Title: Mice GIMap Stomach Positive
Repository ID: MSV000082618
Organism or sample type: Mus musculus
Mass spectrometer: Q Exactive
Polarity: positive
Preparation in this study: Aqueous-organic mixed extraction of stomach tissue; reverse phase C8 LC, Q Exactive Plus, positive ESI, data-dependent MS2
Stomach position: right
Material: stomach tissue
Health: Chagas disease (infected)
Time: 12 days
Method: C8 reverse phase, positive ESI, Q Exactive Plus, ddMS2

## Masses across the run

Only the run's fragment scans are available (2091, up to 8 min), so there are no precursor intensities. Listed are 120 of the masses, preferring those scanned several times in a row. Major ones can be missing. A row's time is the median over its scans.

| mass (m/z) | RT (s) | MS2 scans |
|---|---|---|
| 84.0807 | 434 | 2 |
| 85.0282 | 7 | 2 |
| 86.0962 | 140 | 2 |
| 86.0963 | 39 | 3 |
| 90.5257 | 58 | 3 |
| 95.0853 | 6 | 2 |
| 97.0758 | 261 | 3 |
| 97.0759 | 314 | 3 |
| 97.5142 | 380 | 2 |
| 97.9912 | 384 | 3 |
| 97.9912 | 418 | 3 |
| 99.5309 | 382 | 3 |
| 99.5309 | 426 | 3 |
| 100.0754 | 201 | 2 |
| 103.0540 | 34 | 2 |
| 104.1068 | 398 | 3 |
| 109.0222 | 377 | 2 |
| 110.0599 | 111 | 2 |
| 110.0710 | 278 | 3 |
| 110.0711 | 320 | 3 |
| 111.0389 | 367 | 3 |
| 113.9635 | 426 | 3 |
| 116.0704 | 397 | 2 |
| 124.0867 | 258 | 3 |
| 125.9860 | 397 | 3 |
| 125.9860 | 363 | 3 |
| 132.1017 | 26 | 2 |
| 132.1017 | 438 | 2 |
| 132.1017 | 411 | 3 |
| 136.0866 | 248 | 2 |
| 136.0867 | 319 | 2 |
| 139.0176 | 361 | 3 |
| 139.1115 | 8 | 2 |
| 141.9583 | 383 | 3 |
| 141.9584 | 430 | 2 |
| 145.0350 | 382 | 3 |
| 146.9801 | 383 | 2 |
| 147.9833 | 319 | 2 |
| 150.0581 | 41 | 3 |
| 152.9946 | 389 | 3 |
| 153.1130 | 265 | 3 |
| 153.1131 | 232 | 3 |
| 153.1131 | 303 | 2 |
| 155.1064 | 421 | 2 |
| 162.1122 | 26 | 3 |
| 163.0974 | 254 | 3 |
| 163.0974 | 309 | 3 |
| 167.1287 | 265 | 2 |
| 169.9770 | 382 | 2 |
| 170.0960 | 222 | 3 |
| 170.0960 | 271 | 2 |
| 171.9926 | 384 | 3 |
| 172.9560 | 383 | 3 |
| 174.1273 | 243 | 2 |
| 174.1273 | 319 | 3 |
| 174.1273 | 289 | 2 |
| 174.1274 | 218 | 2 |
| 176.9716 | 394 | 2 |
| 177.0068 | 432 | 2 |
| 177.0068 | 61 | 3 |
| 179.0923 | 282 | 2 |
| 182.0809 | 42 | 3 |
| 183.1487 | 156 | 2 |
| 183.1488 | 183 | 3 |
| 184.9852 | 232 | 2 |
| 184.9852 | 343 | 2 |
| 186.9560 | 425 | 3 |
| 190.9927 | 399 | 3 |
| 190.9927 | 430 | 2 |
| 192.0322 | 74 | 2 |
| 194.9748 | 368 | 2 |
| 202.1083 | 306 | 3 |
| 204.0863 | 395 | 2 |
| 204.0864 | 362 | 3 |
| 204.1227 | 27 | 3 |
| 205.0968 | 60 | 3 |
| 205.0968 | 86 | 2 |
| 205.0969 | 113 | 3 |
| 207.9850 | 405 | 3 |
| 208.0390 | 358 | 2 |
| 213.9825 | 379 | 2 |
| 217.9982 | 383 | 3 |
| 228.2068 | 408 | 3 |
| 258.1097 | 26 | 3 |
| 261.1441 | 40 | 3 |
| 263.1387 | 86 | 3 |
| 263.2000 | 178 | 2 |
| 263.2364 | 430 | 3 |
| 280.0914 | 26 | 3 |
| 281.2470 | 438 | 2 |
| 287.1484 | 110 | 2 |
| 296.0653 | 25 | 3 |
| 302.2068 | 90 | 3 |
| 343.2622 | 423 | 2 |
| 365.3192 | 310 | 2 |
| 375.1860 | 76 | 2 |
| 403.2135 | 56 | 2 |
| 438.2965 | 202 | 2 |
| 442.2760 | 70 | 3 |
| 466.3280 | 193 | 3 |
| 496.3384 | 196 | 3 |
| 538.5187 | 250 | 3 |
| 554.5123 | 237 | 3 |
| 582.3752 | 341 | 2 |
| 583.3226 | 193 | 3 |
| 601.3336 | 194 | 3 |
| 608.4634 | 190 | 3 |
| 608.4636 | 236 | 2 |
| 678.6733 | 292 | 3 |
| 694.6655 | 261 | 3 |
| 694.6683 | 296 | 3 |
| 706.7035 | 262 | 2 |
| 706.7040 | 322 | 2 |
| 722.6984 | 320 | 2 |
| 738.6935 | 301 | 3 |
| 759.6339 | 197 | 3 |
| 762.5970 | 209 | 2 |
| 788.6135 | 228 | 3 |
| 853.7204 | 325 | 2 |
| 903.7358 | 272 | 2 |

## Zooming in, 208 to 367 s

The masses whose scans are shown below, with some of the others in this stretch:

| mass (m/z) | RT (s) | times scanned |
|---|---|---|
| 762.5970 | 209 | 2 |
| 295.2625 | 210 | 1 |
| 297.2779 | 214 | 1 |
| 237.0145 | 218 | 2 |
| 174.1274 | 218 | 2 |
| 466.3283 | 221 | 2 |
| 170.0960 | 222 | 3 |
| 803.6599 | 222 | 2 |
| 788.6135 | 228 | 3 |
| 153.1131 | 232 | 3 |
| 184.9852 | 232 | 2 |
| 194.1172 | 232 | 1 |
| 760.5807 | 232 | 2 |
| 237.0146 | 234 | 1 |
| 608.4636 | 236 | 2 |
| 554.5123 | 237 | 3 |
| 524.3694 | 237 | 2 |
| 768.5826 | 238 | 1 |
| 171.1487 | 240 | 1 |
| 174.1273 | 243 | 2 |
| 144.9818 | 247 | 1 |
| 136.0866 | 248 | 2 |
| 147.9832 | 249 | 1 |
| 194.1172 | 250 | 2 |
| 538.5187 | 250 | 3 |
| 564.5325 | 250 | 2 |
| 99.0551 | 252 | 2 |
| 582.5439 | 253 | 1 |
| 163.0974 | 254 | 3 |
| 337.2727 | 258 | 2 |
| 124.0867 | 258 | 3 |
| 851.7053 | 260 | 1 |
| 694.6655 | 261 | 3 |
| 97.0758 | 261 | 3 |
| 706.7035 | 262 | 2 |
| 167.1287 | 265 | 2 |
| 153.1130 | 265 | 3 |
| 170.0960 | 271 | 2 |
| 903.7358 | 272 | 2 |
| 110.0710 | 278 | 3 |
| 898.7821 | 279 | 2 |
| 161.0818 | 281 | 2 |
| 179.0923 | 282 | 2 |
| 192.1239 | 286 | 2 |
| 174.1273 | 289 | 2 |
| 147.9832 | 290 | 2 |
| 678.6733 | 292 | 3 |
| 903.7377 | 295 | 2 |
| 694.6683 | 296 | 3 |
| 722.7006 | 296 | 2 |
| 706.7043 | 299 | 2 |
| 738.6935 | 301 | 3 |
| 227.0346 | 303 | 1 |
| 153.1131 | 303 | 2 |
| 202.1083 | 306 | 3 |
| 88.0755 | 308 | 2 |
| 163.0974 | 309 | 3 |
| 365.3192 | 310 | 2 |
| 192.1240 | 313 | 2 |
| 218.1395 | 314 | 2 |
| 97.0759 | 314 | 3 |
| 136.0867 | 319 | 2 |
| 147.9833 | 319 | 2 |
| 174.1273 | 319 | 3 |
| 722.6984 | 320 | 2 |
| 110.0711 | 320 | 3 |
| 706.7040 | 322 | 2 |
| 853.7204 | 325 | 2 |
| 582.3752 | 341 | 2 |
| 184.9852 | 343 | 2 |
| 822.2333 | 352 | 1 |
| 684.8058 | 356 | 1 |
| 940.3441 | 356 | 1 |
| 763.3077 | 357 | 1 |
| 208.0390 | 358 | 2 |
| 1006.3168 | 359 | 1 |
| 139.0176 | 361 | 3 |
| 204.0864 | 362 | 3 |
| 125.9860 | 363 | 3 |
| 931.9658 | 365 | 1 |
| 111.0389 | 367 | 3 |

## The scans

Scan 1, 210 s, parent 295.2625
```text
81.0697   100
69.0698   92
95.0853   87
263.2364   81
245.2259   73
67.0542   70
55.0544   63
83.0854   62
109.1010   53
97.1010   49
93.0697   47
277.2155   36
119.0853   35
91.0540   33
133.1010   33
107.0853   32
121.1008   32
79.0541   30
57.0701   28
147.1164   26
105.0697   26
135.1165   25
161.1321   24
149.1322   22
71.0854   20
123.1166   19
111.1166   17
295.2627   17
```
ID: Tentatively the lipid FA 18:1;O methyl ester (C19H36O3, [M+H-H2O]+).

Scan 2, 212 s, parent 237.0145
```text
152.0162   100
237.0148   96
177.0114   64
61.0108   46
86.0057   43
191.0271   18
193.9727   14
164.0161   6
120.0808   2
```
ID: Tentatively 2-(4,5-dihydro-1,3-thiazol-2-yl)-1,3-benzothiazol-6-ol, Oc1ccc2nc(C3=NCCS3)sc2c1 (C10H8N2OS2, [M+H]+). Class: Benzothiazoles.
Ranked candidates for C10H8N2OS2 [M+H]+: 2-(4,5-dihydro-1,3-thiazol-2-yl)-1,3-benzothiazol-6-ol, Oc1ccc2nc(C3=NCCS3)sc2c1, p=0.51; 2-(4,5-dihydro-1,3-thiazol-2-yl)-1,2-benzothiazol-3-one, O=c1c2ccccc2sn1C1=NCCS1, p=0.04; 2-(4,5-dihydro-1,3-thiazol-2-yl)-1,3-benzothiazol-4-ol, Oc1cccc2sc(C3=NCCS3)nc12, p=0.04; other, p=0.41

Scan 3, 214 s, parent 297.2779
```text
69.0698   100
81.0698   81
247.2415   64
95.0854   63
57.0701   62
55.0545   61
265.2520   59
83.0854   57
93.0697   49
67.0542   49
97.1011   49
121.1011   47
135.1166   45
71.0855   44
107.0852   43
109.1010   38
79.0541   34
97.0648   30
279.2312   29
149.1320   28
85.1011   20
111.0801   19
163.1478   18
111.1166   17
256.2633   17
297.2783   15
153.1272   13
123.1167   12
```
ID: Tentatively the lipid FA 18:1 methyl ester (C19H36O2, [M+H]+).

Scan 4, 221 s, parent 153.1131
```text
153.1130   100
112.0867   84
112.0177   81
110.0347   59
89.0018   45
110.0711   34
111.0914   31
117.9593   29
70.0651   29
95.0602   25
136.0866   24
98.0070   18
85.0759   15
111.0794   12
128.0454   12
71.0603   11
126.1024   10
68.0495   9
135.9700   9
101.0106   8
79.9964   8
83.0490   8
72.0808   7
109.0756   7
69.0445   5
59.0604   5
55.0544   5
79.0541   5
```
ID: Best ion formula, uncertain: C7H13N4+.

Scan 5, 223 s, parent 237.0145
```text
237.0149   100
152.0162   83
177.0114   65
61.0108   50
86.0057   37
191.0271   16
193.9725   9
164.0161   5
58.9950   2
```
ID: Tentatively 2-(4,5-dihydro-1,3-thiazol-2-yl)-1,3-benzothiazol-6-ol, Oc1ccc2nc(C3=NCCS3)sc2c1 (C10H8N2OS2, [M+H]+). Class: Benzothiazoles.
Ranked candidates for C10H8N2OS2 [M+H]+: 2-(4,5-dihydro-1,3-thiazol-2-yl)-1,3-benzothiazol-6-ol, Oc1ccc2nc(C3=NCCS3)sc2c1, p=0.55; 2-(4,5-dihydro-1,3-thiazol-2-yl)-1,3-benzothiazol-4-ol, Oc1cccc2sc(C3=NCCS3)nc12, p=0.07; other, p=0.38

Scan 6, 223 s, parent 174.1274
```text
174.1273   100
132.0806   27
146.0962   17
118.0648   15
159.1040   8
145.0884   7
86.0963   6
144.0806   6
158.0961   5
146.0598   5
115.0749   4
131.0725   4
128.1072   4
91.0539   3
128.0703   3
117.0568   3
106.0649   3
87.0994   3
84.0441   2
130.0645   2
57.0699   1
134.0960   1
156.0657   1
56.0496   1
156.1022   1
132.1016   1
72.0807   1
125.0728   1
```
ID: [M+H]+ of C12H15N, probably 2,2,4-Trimethyl-1,2-dihydroquinoline, CC1=CC(C)(C)Nc2ccccc21.
Ranked candidates for C12H15N [M+H]+: 2,2,4-Trimethyl-1,2-dihydroquinoline, CC1=CC(C)(C)Nc2ccccc21, p=0.72; other, p=0.28

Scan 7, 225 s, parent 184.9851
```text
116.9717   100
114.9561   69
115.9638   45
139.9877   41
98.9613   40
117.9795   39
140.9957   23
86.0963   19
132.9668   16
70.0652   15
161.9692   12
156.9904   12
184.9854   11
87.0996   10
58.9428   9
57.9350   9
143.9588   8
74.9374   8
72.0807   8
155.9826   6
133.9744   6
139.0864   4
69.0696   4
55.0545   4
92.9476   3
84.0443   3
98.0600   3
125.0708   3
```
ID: Reads as inorganic or metal-containing ion.

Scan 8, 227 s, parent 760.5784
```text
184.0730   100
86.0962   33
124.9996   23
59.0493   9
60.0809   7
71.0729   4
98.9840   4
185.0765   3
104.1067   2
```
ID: Small ions: 86.0962 C5H12N+, 60.0809 C3H10N+, 59.0493 C3H7O+.

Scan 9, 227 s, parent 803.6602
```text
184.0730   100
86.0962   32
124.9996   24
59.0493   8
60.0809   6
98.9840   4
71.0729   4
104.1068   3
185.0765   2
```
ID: Small ions: 86.0962 C5H12N+, 60.0809 C3H10N+, 59.0493 C3H7O+.

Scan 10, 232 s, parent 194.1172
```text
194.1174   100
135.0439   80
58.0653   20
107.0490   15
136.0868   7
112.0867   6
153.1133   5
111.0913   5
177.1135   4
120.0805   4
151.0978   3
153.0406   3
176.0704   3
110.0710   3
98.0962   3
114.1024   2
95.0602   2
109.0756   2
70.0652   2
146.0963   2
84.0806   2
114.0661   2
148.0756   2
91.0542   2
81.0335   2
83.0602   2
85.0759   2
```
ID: Tentatively (4-carboxyphenyl)methyl-trimethylazanium, C[N+](C)(C)Cc1ccc(C(=O)O)cc1 or a related isomer (C11H16NO2, [M]+).
Ranked candidates for C11H16NO2 [M]+: (4-carboxyphenyl)methyl-trimethylazanium, C[N+](C)(C)Cc1ccc(C(=O)O)cc1, p=0.33; (3-carboxyphenyl)methyl-trimethylazanium, C[N+](C)(C)Cc1cccc(C(=O)O)c1, p=0.06; other, p=0.61

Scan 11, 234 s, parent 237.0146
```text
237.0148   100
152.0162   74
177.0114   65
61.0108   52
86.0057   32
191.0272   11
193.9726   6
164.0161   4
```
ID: Tentatively 2-(4,5-dihydro-1,3-thiazol-2-yl)-1,3-benzothiazol-6-ol, Oc1ccc2nc(C3=NCCS3)sc2c1 (C10H8N2OS2, [M+H]+). Class: Benzothiazoles.
Ranked candidates for C10H8N2OS2 [M+H]+: 2-(4,5-dihydro-1,3-thiazol-2-yl)-1,3-benzothiazol-6-ol, Oc1ccc2nc(C3=NCCS3)sc2c1, p=0.51; 2-(4,5-dihydro-1,3-thiazol-2-yl)-1,2-benzothiazol-3-one, O=c1c2ccccc2sn1C1=NCCS1, p=0.04; 2-(4,5-dihydro-1,3-thiazol-2-yl)-1,3-benzothiazol-4-ol, Oc1cccc2sc(C3=NCCS3)nc12, p=0.04; other, p=0.41

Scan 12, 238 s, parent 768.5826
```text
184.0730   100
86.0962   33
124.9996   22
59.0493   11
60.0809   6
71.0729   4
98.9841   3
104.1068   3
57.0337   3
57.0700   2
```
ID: Small ions: 86.0962 C5H12N+, 60.0809 C3H10N+, 59.0493 C3H7O+.

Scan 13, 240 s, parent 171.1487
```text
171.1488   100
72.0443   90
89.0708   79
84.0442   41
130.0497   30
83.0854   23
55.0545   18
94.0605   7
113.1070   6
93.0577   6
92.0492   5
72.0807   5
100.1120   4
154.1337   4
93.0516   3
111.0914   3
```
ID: Likely formula C9H18N2O ([M+H]+, ion C9H19N2O+).

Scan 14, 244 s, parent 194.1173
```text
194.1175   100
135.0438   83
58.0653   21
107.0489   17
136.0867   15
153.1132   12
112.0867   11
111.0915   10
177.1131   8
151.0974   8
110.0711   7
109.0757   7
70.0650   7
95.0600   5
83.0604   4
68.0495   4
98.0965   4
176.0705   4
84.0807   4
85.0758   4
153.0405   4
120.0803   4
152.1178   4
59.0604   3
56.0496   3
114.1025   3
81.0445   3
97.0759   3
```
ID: Likely formula C11H15NO2 ([M+H]+, ion C11H16NO2+).

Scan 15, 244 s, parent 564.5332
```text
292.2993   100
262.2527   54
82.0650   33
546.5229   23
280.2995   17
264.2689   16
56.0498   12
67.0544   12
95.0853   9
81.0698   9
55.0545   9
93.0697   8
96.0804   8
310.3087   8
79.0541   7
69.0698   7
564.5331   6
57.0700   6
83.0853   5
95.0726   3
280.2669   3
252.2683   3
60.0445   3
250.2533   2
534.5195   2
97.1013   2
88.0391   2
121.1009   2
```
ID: Tentatively the lipid Cer 36:2;O2 (C36H69NO3, [M+H]+).

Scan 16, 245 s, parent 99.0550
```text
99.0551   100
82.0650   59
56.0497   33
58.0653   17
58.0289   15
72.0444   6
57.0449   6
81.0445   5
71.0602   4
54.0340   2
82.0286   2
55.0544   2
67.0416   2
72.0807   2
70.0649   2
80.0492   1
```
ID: Likely formula C4H6N2O ([M+H]+, ion C4H7N2O+).

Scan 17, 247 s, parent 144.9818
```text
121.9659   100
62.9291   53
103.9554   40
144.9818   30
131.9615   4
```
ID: Reads as inorganic or metal-containing ion.

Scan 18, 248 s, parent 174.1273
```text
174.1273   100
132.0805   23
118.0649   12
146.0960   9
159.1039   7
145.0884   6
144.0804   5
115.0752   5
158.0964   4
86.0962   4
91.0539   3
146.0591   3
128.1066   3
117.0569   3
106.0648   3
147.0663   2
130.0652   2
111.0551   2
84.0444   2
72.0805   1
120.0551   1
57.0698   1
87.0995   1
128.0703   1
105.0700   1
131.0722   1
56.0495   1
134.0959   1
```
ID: [M+H]+ of C12H15N, probably 2,2,4-Trimethyl-1,2-dihydroquinoline, CC1=CC(C)(C)Nc2ccccc21.
Ranked candidates for C12H15N [M+H]+: 2,2,4-Trimethyl-1,2-dihydroquinoline, CC1=CC(C)(C)Nc2ccccc21, p=0.81; other, p=0.19

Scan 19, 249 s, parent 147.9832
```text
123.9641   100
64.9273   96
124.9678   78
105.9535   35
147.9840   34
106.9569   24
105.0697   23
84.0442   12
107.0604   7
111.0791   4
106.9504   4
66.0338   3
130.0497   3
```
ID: Reads as inorganic or metal-containing ion.

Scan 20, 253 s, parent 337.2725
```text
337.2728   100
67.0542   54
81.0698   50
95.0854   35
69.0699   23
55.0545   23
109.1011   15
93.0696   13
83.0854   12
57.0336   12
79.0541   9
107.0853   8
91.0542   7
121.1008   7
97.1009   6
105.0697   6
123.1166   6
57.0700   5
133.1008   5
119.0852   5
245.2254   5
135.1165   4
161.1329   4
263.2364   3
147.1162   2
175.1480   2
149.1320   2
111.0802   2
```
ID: Probably MG 18:2, C21H38O4, as [M+H-H2O]+.

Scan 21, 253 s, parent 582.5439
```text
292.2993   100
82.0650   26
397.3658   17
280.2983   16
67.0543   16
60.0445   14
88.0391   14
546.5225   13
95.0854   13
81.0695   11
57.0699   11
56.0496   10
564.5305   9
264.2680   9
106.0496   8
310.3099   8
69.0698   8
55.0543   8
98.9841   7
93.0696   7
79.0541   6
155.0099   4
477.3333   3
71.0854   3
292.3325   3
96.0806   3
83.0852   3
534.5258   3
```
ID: [M+H]+ of Cer 36:1;O3, C36H71NO4.

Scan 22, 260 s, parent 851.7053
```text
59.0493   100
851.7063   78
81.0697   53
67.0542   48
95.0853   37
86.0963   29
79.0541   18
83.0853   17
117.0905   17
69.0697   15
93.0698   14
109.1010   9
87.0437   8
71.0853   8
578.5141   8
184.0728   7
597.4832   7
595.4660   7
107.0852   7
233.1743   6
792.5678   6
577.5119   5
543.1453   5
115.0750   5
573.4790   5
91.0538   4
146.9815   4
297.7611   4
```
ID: Small ions: 95.0853 C7H11+, 86.0963 C5H12N+, 81.0697 C6H9+, 67.0542 C5H7+, 59.0493 C3H7O+.

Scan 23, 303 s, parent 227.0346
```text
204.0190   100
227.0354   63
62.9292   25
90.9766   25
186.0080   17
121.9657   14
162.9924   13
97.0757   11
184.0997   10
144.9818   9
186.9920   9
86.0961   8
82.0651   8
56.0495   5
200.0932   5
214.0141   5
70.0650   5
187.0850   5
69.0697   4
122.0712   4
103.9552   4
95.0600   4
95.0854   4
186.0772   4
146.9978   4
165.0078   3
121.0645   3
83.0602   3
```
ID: Small ions: 82.0651 C5H8N+.

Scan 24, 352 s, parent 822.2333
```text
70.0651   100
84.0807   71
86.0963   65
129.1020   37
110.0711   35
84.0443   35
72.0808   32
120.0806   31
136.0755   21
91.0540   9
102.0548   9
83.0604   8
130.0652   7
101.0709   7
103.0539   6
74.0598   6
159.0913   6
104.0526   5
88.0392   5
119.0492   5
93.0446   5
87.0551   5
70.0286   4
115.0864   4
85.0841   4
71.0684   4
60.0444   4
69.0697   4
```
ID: Small ions: 129.1020 C6H13N2O+, 110.0711 C5H8N3+, 86.0963 C5H12N+, 84.0807 C5H10N+, 70.0651 C4H8N+. Possible markers: 110.0711 (histidine immonium), 84.0807 (lysine or pipecolate immonium), 70.0651 (proline immonium).

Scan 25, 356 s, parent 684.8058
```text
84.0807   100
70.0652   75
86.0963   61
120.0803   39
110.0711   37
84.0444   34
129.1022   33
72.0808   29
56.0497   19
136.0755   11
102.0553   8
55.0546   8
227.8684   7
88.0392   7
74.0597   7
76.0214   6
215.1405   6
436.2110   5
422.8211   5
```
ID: Small ions: 120.0803 C8H10N+, 110.0711 C5H8N3+, 86.0963 C5H12N+, 84.0807 C5H10N+, 70.0652 C4H8N+. Possible markers: 120.0803 (phenylalanine immonium), 110.0711 (histidine immonium), 86.0963 (leucine or isoleucine immonium).

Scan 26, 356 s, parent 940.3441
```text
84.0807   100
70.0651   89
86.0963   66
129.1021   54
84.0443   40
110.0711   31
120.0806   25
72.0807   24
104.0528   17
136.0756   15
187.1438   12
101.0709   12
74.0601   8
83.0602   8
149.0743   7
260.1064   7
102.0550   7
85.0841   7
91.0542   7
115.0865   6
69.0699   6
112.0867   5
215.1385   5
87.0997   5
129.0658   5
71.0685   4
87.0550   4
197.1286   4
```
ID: Small ions: 129.1021 C6H13N2O+, 86.0963 C5H12N+, 84.0807 C5H10N+, 84.0443 C4H6NO+, 70.0651 C4H8N+. Possible markers: 86.0963 (leucine or isoleucine immonium), 84.0807 (lysine or pipecolate immonium), 84.0443 (glutamate or glutamine fragment).

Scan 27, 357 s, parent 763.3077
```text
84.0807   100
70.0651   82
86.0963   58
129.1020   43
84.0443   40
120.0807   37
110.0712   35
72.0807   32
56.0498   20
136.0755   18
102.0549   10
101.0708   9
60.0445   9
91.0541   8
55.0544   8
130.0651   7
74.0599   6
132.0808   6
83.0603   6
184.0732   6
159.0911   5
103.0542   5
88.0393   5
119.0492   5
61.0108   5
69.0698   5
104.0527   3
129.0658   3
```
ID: Small ions: 129.1020 C6H13N2O+, 86.0963 C5H12N+, 84.0807 C5H10N+, 84.0443 C4H6NO+, 70.0651 C4H8N+. Possible markers: 84.0807 (lysine or pipecolate immonium), 84.0443 (glutamate or glutamine fragment), 70.0651 (proline immonium).

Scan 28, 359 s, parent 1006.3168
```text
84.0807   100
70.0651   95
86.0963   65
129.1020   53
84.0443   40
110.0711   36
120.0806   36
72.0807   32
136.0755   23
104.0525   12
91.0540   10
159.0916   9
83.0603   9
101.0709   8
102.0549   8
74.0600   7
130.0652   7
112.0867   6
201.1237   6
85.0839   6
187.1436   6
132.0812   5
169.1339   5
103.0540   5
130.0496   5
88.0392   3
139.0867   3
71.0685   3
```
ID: Small ions: 129.1020 C6H13N2O+, 86.0963 C5H12N+, 84.0807 C5H10N+, 84.0443 C4H6NO+, 70.0651 C4H8N+. Possible markers: 86.0963 (leucine or isoleucine immonium), 84.0807 (lysine or pipecolate immonium), 84.0443 (glutamate or glutamine fragment).

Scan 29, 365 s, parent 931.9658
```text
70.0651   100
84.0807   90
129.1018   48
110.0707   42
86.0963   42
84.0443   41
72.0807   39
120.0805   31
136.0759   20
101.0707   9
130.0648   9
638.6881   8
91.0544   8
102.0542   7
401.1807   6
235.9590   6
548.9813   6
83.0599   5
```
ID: Small ions: 129.1018 C6H13N2O+, 110.0707 C5H8N3+, 86.0963 C5H12N+, 84.0807 C5H10N+, 70.0651 C4H8N+. Possible markers: 110.0707 (histidine immonium), 86.0963 (leucine or isoleucine immonium), 84.0807 (lysine or pipecolate immonium).

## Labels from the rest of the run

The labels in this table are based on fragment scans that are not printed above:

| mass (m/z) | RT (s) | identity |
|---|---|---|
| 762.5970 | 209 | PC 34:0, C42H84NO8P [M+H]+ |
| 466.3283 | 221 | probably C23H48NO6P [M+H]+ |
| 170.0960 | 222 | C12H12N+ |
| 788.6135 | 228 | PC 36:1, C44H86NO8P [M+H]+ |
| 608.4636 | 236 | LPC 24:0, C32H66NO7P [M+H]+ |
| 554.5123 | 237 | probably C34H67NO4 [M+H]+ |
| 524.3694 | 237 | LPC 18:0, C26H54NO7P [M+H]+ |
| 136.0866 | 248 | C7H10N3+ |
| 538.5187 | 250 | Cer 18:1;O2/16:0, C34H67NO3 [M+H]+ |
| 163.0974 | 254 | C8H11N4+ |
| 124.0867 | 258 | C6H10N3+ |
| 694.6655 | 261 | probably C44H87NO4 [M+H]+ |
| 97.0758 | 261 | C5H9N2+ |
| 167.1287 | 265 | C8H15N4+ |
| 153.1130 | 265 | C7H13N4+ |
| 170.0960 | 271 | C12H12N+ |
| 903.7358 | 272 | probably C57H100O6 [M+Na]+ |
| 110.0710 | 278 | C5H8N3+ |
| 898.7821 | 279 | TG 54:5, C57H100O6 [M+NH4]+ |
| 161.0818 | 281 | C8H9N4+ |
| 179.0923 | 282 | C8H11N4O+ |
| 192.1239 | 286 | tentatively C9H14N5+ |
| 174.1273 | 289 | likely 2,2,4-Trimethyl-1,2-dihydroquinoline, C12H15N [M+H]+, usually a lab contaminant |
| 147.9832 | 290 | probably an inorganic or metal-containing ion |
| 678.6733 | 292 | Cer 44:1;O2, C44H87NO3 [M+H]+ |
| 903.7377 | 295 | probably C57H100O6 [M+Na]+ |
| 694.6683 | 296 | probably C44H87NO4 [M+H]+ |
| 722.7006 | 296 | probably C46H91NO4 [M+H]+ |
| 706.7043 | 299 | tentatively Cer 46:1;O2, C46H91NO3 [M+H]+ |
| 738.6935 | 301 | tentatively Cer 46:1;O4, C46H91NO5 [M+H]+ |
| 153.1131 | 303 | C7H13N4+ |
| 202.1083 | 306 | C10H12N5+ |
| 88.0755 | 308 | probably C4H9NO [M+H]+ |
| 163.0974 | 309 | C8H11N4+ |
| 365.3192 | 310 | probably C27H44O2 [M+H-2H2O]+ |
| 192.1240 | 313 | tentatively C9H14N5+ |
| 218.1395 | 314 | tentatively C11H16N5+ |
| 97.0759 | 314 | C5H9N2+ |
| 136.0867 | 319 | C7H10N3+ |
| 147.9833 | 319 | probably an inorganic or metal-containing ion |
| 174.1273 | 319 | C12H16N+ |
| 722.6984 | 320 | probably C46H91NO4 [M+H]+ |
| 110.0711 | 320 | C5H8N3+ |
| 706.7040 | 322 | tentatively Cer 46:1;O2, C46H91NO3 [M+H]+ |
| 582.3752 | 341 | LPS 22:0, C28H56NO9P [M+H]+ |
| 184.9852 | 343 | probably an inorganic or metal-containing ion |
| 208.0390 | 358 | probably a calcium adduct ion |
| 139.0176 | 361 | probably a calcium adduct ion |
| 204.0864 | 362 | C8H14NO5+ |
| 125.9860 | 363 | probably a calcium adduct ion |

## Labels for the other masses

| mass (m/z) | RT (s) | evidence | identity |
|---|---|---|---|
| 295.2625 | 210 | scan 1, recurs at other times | tentatively FA 18:1;O methyl ester, C19H36O3 [M+H-H2O]+ (perhaps background, or a peak's tail) |
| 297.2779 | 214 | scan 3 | tentatively FA 18:1 methyl ester, C19H36O2 [M+H]+ |
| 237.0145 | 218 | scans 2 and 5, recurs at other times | tentatively 2-(4,5-dihydro-1,3-thiazol-2-yl)-1,3-benzothiazol-6-ol, C10H8N2OS2 [M+H]+ (perhaps background, or a peak's tail) |
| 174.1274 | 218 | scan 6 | likely 2,2,4-Trimethyl-1,2-dihydroquinoline, C12H15N [M+H]+, usually a lab contaminant |
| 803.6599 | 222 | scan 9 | unlabelled |
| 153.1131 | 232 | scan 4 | tentatively C7H13N4+ |
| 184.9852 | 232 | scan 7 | probably an inorganic or metal-containing ion |
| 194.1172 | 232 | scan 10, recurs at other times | tentatively (4-carboxyphenyl)methyl-trimethylazanium or an isomer, C11H16NO2 [M]+, usually a lab contaminant (perhaps background, or a peak's tail) |
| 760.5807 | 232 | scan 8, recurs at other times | unlabelled (perhaps background, or a peak's tail) |
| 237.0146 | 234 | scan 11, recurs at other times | tentatively 2-(4,5-dihydro-1,3-thiazol-2-yl)-1,3-benzothiazol-6-ol, C10H8N2OS2 [M+H]+ (perhaps background, or a peak's tail) |
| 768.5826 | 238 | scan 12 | unlabelled |
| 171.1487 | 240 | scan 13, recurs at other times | probably C9H18N2O [M+H]+ (perhaps background, or a peak's tail) |
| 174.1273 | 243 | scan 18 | likely 2,2,4-Trimethyl-1,2-dihydroquinoline, C12H15N [M+H]+, usually a lab contaminant |
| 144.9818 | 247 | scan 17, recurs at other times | probably an inorganic or metal-containing ion (perhaps background, or a peak's tail) |
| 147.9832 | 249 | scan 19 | probably an inorganic or metal-containing ion |
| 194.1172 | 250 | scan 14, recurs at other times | probably C11H15NO2 [M+H]+ (perhaps background, or a peak's tail) |
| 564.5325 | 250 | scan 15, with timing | tentatively Cer 36:2;O2, C36H69NO3 [M+H]+, though it may just be [M+H-H2O]+ of the molecule that gives 582.5439 (Cer 36:1;O3) |
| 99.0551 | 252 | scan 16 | probably C4H6N2O [M+H]+ |
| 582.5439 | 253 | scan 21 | Cer 36:1;O3, C36H71NO4 [M+H]+ |
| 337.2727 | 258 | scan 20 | likely MG 18:2, C21H38O4 [M+H-H2O]+ |
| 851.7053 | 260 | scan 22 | unlabelled |
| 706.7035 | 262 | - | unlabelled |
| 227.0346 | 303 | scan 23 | unlabelled |
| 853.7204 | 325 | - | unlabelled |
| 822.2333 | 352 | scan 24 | unlabelled |
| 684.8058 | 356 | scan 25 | unlabelled |
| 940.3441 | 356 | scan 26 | unlabelled |
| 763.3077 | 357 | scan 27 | unlabelled |
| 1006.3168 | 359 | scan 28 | unlabelled |
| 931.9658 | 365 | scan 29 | unlabelled |
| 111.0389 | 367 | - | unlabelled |